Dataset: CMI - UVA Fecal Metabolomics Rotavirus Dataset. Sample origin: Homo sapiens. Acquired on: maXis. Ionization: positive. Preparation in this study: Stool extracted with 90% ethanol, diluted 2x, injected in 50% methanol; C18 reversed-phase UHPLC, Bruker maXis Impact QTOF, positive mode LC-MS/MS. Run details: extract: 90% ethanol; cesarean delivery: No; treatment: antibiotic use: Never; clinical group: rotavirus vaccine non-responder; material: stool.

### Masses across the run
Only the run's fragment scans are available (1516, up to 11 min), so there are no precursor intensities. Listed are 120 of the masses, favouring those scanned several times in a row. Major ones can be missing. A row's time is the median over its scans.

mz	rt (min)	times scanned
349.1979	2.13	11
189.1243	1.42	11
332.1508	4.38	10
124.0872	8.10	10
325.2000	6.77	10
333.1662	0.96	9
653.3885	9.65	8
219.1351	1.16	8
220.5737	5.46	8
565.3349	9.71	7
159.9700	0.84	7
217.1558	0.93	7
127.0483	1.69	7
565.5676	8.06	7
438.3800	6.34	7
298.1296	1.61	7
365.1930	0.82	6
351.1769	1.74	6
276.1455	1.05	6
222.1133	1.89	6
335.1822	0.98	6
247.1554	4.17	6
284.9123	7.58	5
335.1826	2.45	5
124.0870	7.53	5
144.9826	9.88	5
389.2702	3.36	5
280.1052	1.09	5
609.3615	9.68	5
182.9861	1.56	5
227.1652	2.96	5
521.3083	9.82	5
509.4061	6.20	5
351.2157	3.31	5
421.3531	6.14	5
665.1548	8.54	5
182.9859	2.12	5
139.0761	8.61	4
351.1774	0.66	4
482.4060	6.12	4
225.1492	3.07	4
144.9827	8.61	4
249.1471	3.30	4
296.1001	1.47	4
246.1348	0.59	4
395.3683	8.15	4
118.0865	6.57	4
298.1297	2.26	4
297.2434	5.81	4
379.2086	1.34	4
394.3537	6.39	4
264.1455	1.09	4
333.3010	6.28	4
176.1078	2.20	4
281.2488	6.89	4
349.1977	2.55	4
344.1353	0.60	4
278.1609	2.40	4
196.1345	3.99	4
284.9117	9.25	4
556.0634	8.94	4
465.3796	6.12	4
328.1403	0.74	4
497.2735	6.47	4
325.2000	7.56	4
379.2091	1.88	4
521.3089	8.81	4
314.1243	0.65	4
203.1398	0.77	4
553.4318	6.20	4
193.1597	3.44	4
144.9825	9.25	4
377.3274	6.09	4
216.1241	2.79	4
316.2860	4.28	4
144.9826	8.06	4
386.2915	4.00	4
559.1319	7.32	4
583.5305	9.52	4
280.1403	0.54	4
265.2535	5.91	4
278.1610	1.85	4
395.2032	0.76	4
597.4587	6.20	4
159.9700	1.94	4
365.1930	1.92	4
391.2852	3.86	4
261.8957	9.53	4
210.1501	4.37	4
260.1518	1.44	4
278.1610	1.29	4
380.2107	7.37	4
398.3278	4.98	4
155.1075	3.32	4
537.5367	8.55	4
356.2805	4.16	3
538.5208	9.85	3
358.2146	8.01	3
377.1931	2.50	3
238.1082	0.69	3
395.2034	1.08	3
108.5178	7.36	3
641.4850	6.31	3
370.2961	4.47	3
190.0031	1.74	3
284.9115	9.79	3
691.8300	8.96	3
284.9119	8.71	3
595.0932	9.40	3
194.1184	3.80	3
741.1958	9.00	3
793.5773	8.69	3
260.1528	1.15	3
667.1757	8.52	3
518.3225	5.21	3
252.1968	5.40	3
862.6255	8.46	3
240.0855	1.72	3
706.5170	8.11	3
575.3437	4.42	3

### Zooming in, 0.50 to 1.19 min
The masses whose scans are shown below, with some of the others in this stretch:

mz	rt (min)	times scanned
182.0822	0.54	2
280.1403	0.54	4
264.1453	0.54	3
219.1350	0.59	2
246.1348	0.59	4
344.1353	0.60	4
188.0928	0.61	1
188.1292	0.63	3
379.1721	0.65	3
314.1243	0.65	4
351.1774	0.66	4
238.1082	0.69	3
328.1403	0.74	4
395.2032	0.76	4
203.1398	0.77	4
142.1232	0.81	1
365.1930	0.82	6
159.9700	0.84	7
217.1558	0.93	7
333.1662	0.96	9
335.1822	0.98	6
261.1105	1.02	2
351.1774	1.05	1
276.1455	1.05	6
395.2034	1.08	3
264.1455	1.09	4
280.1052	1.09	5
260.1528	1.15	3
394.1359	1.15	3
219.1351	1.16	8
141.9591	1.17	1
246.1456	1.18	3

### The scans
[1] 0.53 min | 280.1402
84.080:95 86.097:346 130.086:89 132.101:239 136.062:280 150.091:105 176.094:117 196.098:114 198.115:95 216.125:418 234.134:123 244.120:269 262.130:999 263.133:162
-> Ion C11H22NO7+, likely [M+H]+ of C11H21NO7; structure open. Estimated probability 0.93.
Peak assignments:
- 84.080 = C5H10N+ loss of C6H12O7
- 86.097 = C5H12N+ loss of C6H10O7
- 130.086 = C6H12NO2+ loss of C5H10O5
- 196.098 = C10H14NO3+
- 216.125 = C10H18NO4+ loss of CH2O2 + H2O
- 234.134 = C10H20NO5+ loss of CH2O2
- 244.120 = C11H18NO5+ loss of 2 H2O
- 262.130 = C11H20NO6+ loss of H2O
Candidates for C11H21NO7 [M+H]+, with the chance of each:
- N-(1-Deoxy-1-fructosyl)valine, CC(C)C(NCC1(O)OC(CO)C(O)C1O)C(=O)O: 22%
- CC(C)C(NCC(=O)C(O)C(O)C(O)CO)C(=O)O: 12%
- N-(1-deoxy-fructopyranos-1-yl)-valine betaine, CC(C)C(NCC1(O)OCC(O)C(O)C1O)C(=O)O: 9%
- CC(C)C(NC(C=O)C(O)C(O)C(O)CO)C(=O)O: 7%
- something else: 50%

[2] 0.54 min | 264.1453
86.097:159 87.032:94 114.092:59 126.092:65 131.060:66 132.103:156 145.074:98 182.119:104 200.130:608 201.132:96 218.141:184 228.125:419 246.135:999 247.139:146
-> Level 3: related to the [M+H]+ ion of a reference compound, CC(C)CC(NC(C=O)C(O)C(O)C(O)CO)C(=O)O, with -CH2O (-30.0106 Da). That gives C11H21NO6 ([M+H]+). The link is tentative.
Peak assignments:
- 86.097 = C5H12N+ loss of C6H10O6
- 132.103 = C6H14NO2+ loss of C5H8O4
- 182.119 = C10H16NO2+
- 200.130 = C10H18NO3+ loss of CH2O2 + H2O
- 228.125 = C11H18NO4+ loss of 2 H2O
- 246.135 = C11H20NO5+ loss of H2O

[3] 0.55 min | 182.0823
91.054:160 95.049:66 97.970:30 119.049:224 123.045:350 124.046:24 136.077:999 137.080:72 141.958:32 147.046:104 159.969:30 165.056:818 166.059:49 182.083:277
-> C9H11NO3, seen as [M+H]+. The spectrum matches Tyrosine, NC(Cc1ccc(O)cc1)C(=O)O (MSI level 2). Belongs to Organic acids and derivatives / Carboxylic acids and derivatives.
Peak assignments:
- 91.054 = C7H7+ loss of C2H5NO3
- 95.049 = C6H7O+ loss of C3H5NO2
- 119.049 = C8H7O+ loss of CH5NO2
- 123.045 = C7H7O2+ loss of C2H5NO
- 136.077 = C8H10NO+ loss of CH2O2
- 165.056 = C9H9O3+ loss of NH3
- 182.083 = precursor

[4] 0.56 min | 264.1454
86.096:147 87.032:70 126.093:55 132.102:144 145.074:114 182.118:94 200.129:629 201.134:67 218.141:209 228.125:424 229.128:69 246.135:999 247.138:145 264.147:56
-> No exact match. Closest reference: a known compound, CC(C)CC(NC(C=O)C(O)C(O)C(O)CO)C(=O)O ([M+H]+ 294.1547), shifted by -30.0106 (-CH2O). That gives C11H21NO6 ([M+H]+). Treat the relationship as a lead only.
Peak assignments:
- 86.096 = C5H12N+ loss of C6H10O6
- 132.102 = C6H14NO2+ loss of C5H8O4
- 182.118 = C10H16NO2+
- 200.129 = C10H18NO3+ loss of CH2O2 + H2O
- 218.141 = C10H20NO4+ loss of CH2O2
- 228.125 = C11H18NO4+ loss of 2 H2O
- 246.135 = C11H20NO5+ loss of H2O
- 264.147 = precursor

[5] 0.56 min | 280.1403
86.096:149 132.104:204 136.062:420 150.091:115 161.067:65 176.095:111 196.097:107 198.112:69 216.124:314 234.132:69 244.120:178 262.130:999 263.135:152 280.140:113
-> Ion C11H22NO7+, likely [M+H]+ of C11H21NO7; structure open. Estimated probability 0.92. Likely class: Carboxylic acids and derivatives.
Peak assignments:
- 86.096 = C5H12N+ loss of C6H10O7
- 196.097 = C10H14NO3+
- 216.124 = C10H18NO4+ loss of CH2O2 + H2O
- 244.120 = C11H18NO5+ loss of 2 H2O
- 262.130 = C11H20NO6+ loss of H2O
- 280.140 = precursor
Candidates for C11H21NO7 [M+H]+, with the chance of each:
- N-(1-Deoxy-1-fructosyl)valine, CC(C)C(NCC1(O)OC(CO)C(O)C1O)C(=O)O: 22%
- CC(C)C(NCC(=O)C(O)C(O)C(O)CO)C(=O)O: 12%
- N-(1-deoxy-fructopyranos-1-yl)-valine betaine, CC(C)C(NCC1(O)OCC(O)C(O)C1O)C(=O)O: 9%
- CC(C)C(NC(C=O)C(O)C(O)C(O)CO)C(=O)O: 7%
- something else: 50%

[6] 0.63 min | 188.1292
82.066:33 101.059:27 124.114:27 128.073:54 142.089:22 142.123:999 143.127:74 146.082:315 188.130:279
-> Ion C9H18NO3+, likely [M+H]+ of C9H17NO3; structure open. Estimated probability 0.97.
Peak assignments:
- 142.123 = C8H16NO+ loss of CH2O2
- 146.082 = C6H12NO3+ loss of C3H6
- 188.130 = precursor

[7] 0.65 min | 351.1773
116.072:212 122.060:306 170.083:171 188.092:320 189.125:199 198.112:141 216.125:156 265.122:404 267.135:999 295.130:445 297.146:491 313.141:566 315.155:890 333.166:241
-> Best ion formula, uncertain: C14H27N2O8+. Estimated probability 0.63.
Peak assignments:
- 122.060 = C7H8NO+
- 170.083 = C8H12NO3+ loss of C6H15NO5
- 188.092 = C8H14NO4+ loss of C6H13NO4
- 216.125 = C10H18NO4+ loss of C4H9NO4
- 267.135 = C13H19N2O4+
- 297.146 = C14H21N2O5+ loss of 3 H2O
- 315.155 = C14H23N2O6+ loss of 2 H2O
- 333.166 = C14H25N2O7+ loss of H2O

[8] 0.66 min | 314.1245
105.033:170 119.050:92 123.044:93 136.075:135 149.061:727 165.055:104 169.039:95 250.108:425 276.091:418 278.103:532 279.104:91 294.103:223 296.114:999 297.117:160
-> Ion C14H20NO7+, likely [M+H]+ of C14H19NO7; structure open. Estimated probability 0.96. Likely class: Carboxylic acids and derivatives.
Peak assignments:
- 105.033 = C7H5O+
- 119.050 = C8H7O+ loss of C6H13NO6
- 123.044 = C7H7O2+ loss of C7H13NO5
- 136.075 = C8H10NO+ loss of C6H10O6
- 149.061 = C9H9O2+ loss of C5H11NO5
- 165.055 = C9H9O3+ loss of C5H11NO4
- 250.108 = C13H16NO4+ loss of CH2O2 + H2O
- 278.103 = C14H16NO5+ loss of 2 H2O
- 296.114 = C14H18NO6+ loss of H2O
Candidates for C14H19NO7 [M+H]+, with the chance of each:
- O=C(O)C(Cc1ccc(O)cc1)NCC1(O)OCC(O)C1O (in silico): 13%
- O=C(O)C(Cc1ccc(O)cc1)NCC(=O)C(O)C(O)CO (in silico): 3%
- something else: 84%

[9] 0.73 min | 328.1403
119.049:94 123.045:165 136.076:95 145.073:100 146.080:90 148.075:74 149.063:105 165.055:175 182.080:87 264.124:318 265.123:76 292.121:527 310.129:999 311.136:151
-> Ion formula C15H22NO7+; adduct and structure open. Estimated probability 0.97.
Peak assignments:
- 119.049 = C8H7O+
- 123.045 = C7H7O2+
- 136.076 = C8H10NO+ loss of C7H12O6
- 148.075 = C9H10NO+ loss of C6H12O6
- 165.055 = C9H9O3+ loss of C6H13NO4
- 264.124 = C14H18NO4+ loss of CH2O2 + H2O
- 292.121 = C15H18NO5+ loss of 2 H2O
- 310.129 = C15H20NO6+ loss of H2O
- 311.136 = C15H21NO6+•

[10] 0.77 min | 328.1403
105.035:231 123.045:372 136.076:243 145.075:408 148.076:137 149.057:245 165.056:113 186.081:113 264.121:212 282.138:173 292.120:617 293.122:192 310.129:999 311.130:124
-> Ion formula C15H22NO7+; adduct and structure open. Estimated probability 0.95.
Peak assignments:
- 105.035 = C7H5O+
- 123.045 = C7H7O2+
- 136.076 = C8H10NO+ loss of C7H12O6
- 148.076 = C9H10NO+ loss of C6H12O6
- 165.056 = C9H9O3+ loss of C6H13NO4
- 292.120 = C15H18NO5+ loss of 2 H2O
- 310.129 = C15H20NO6+ loss of H2O

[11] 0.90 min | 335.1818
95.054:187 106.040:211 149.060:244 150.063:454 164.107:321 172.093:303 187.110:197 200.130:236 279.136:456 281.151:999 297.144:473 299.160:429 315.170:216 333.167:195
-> Precursor loses 2 H2O to 299.160, 3 H2O to 281.151. Fragments with one fitting formula: 106.040 C5H4N3+. Formula candidates: C14H27N2O7+ 0.24.

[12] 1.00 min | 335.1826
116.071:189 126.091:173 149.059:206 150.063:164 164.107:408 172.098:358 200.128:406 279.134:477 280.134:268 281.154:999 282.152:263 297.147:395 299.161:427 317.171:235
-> Precursor loses H2O to 317.171, 2 H2O to 299.161. Fragments with one fitting formula: 172.098 C8H14NO3+, 116.071 C5H10NO2+.

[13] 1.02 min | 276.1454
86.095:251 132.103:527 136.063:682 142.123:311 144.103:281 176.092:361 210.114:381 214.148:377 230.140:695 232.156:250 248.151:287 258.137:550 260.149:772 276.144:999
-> Ion formula C12H22NO6+; adduct and structure open. A better scan would help confirm this.

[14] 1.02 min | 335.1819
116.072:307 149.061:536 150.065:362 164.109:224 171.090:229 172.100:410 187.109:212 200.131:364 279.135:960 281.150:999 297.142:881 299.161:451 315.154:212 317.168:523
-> Precursor loses 2 H2O to 299.161, 3 H2O to 281.150. Fragments with one fitting formula: 116.072 C5H10NO2+.

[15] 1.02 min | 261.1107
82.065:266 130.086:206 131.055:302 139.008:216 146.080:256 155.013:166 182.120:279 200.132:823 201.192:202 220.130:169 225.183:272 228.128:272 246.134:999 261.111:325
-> Best ion formula, uncertain: C13H18NaO4+. Another ion of the same compound would help confirm this. Some main peaks are unassigned, so the spectrum may be mixed.

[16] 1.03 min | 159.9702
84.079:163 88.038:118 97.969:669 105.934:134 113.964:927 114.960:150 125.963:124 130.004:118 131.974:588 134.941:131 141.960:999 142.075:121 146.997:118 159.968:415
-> Reads as inorganic or metal-containing ion. Estimated probability 0.80.

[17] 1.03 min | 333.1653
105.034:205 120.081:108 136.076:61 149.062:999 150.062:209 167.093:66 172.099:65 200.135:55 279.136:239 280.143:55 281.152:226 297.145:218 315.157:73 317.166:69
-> Precursor loses 2 H2O to 297.145. Fragments with one fitting formula: 120.081 C8H10N+.

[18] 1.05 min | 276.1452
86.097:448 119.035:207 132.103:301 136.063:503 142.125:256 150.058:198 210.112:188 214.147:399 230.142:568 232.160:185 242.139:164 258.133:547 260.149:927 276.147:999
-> Ion formula C12H22NO6+; adduct and structure open. A better scan would help confirm this.

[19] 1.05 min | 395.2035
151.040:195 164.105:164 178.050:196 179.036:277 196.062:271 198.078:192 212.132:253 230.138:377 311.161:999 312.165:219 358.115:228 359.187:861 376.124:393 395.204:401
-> No confident match or formula.

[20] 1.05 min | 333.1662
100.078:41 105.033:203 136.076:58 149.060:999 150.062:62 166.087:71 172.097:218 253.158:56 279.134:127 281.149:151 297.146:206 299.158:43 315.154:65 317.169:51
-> Best ion formula, uncertain: C14H25N2O7+. Another ion of the same compound would help confirm this. Estimated probability 0.53.
Peak assignments:
- 136.076 = C8H10NO+ loss of C6H15NO6
- 149.060 = C9H9O2+
- 166.087 = C9H12NO2+ loss of C5H13NO5
- 172.097 = C8H14NO3+ loss of C6H11NO4
- 279.134 = C14H19N2O4+ loss of 3 H2O
- 297.146 = C14H21N2O5+ loss of 2 H2O

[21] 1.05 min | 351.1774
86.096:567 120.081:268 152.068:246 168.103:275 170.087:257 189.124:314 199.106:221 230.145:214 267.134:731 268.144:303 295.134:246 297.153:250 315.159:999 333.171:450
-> Best ion formula, uncertain: C14H27N2O8+. A better scan would help confirm this.

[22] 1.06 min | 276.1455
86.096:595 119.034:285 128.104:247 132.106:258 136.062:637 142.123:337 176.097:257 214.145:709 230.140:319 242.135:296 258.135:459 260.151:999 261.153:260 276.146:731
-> Ion formula C12H22NO6+; adduct and structure open. A better scan would help confirm this.

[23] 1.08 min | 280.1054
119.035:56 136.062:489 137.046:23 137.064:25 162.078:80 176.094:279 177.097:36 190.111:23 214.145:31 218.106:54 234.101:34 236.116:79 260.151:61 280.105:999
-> [M+H]+ of C11H13N5O4; a weak lead is decoyinine, C=C1OC(CO)(n2cnc3c(N)ncnc32)C(O)C1O or something close to it. Estimated probability 0.57. Likely class: Imidazopyrimidines.
Peak assignments:
- 136.062 = C5H6N5+ loss of C6H8O4
- 137.046 = C5H5N4O+ loss of C6H9NO3
- 162.078 = C7H8N5+ loss of C4H6O4
- 176.094 = C8H10N5+ loss of C3H4O4
- 218.106 = C10H12N5O+ loss of CH2O3
- 236.116 = C10H14N5O2+ loss of CO2
- 280.105 = precursor
Candidates for C11H13N5O4 [M+H]+, with the chance of each:
- decoyinine, C=C1OC(CO)(n2cnc3c(N)ncnc32)C(O)C1O: 37%
- Nc1ncnc2c1ncn2C1(C(=O)O)CCC(O)C1O: 3%
- something else: 60%

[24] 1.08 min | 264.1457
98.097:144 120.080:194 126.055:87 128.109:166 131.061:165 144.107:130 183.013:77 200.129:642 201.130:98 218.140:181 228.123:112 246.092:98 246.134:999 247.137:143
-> Best ion formula, uncertain: C11H22NO6+. Estimated probability 0.83. Likely class: Carboxylic acids and derivatives.
Peak assignments:
- 98.097 = C6H12N+ loss of C5H10O6
- 126.055 = C6H8NO2+
- 200.129 = C10H18NO3+ loss of CH2O2 + H2O
- 218.140 = C10H20NO4+ loss of CH2O2
- 228.123 = C11H18NO4+ loss of 2 H2O
- 246.134 = C11H20NO5+ loss of H2O

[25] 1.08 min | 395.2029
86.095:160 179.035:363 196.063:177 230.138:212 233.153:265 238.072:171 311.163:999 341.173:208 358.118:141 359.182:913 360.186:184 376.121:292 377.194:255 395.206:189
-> Precursor loses H2O to 377.194, 2 H2O to 359.182, 3 H2O to 341.173.

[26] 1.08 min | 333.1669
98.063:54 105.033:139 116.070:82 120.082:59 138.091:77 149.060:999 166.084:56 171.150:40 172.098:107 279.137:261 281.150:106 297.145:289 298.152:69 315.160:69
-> Best ion formula, uncertain: C14H25N2O7+. Another ion of the same compound would help confirm this. Estimated probability 0.64.
Peak assignments:
- 116.070 = C5H10NO2+
- 120.082 = C8H10N+
- 138.091 = C8H12NO+ loss of C6H13NO6
- 149.060 = C9H9O2+
- 171.150 = C9H19N2O+ loss of C5H6O6
- 172.098 = C8H14NO3+ loss of C6H11NO4
- 297.145 = C14H21N2O5+ loss of 2 H2O

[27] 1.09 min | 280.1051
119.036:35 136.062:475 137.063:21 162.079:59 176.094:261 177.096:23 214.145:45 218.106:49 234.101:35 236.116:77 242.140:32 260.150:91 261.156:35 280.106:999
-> [M+H]+ of C11H13N5O4; a weak lead is decoyinine, C=C1OC(CO)(n2cnc3c(N)ncnc32)C(O)C1O or something close to it. Estimated probability 0.57. Likely class: Imidazopyrimidines.
Peak assignments:
- 119.036 = C5H3N4+ loss of C6H11NO4
- 136.062 = C5H6N5+ loss of C6H8O4
- 162.079 = C7H8N5+ loss of C4H6O4
- 176.094 = C8H10N5+ loss of C3H4O4
- 234.101 = C10H12N5O2+ loss of CH2O2
- 236.116 = C10H14N5O2+ loss of CO2
- 280.106 = precursor
Candidates for C11H13N5O4 [M+H]+, with the chance of each:
- decoyinine, C=C1OC(CO)(n2cnc3c(N)ncnc32)C(O)C1O: 37%
- Nc1ncnc2c1ncn2C1(C(=O)O)CCC(O)C1O: 3%
- something else: 60%

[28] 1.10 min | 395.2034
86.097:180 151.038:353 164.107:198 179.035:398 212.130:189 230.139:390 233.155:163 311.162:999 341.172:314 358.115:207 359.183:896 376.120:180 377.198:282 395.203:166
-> Precursor loses 2 H2O to 359.183, 3 H2O to 341.172. Fragments with one fitting formula: 86.097 C5H12N+.

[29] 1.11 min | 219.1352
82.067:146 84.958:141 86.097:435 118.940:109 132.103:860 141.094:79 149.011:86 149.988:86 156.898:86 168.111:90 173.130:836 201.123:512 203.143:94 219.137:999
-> Precursor loses CH2O2 to 173.130. Formula candidates: C9H19N2O4+ 0.85. If right, neutral C9H18N2O4, [M+H]+. Under C9H19N2O4+: fragments: 201.123 C9H17N2O3+, 173.130 C8H17N2O2+, 132.103 C6H14NO2+, 86.097 C5H12N+. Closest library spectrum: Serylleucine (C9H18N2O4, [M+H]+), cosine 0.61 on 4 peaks; too weak to name it.

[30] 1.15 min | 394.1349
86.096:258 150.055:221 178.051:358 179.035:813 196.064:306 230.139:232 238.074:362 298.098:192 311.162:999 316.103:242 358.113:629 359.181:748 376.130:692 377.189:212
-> Best ion formula, uncertain: C15H24NO11+.

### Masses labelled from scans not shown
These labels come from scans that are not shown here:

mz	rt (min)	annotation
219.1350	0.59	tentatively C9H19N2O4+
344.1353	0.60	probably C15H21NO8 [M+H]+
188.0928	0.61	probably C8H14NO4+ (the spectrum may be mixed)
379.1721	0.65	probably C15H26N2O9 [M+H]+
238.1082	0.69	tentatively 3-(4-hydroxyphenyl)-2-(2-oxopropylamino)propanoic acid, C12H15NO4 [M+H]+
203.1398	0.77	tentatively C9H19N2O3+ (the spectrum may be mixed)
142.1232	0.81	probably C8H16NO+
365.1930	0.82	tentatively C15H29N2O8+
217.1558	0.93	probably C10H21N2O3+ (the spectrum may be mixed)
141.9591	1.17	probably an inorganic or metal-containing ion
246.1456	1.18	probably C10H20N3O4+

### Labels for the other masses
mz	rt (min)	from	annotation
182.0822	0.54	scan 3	putatively Tyrosine, C9H11NO3 [M+H]+
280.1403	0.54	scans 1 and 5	probably C11H21NO7 [M+H]+
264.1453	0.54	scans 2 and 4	probably C11H21NO6 [M+H]+
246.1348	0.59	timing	probably [M+H-H2O]+ of the molecule that gives 264.1453 (C11H21NO6)
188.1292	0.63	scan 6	probably C9H17NO3 [M+H]+
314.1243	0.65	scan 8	probably C14H19NO7 [M+H]+
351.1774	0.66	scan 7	tentatively C14H27N2O8+
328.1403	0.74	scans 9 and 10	C15H22NO7+
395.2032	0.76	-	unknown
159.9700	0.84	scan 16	probably an inorganic or metal-containing ion
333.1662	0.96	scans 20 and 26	tentatively C14H25N2O7+
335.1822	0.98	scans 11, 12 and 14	unknown
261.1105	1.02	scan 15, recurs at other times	tentatively C13H18NaO4+ (the spectrum may be mixed) (perhaps background, or a peak's tail)
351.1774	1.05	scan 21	tentatively C14H27N2O8+
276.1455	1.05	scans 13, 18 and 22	probably C12H22NO6+
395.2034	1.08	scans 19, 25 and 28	unknown
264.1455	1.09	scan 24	tentatively C11H22NO6+
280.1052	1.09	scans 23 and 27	tentatively decoyinine or an isomer, C11H13N5O4 [M+H]+
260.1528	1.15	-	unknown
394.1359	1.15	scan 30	tentatively C15H24NO11+
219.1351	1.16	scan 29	unknown

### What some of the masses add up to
- At 0.54 min, 2 masses probably come from one molecule, C11H21NO6: 264.1453 [M+H]+ and 246.1348 [M+H-H2O]+.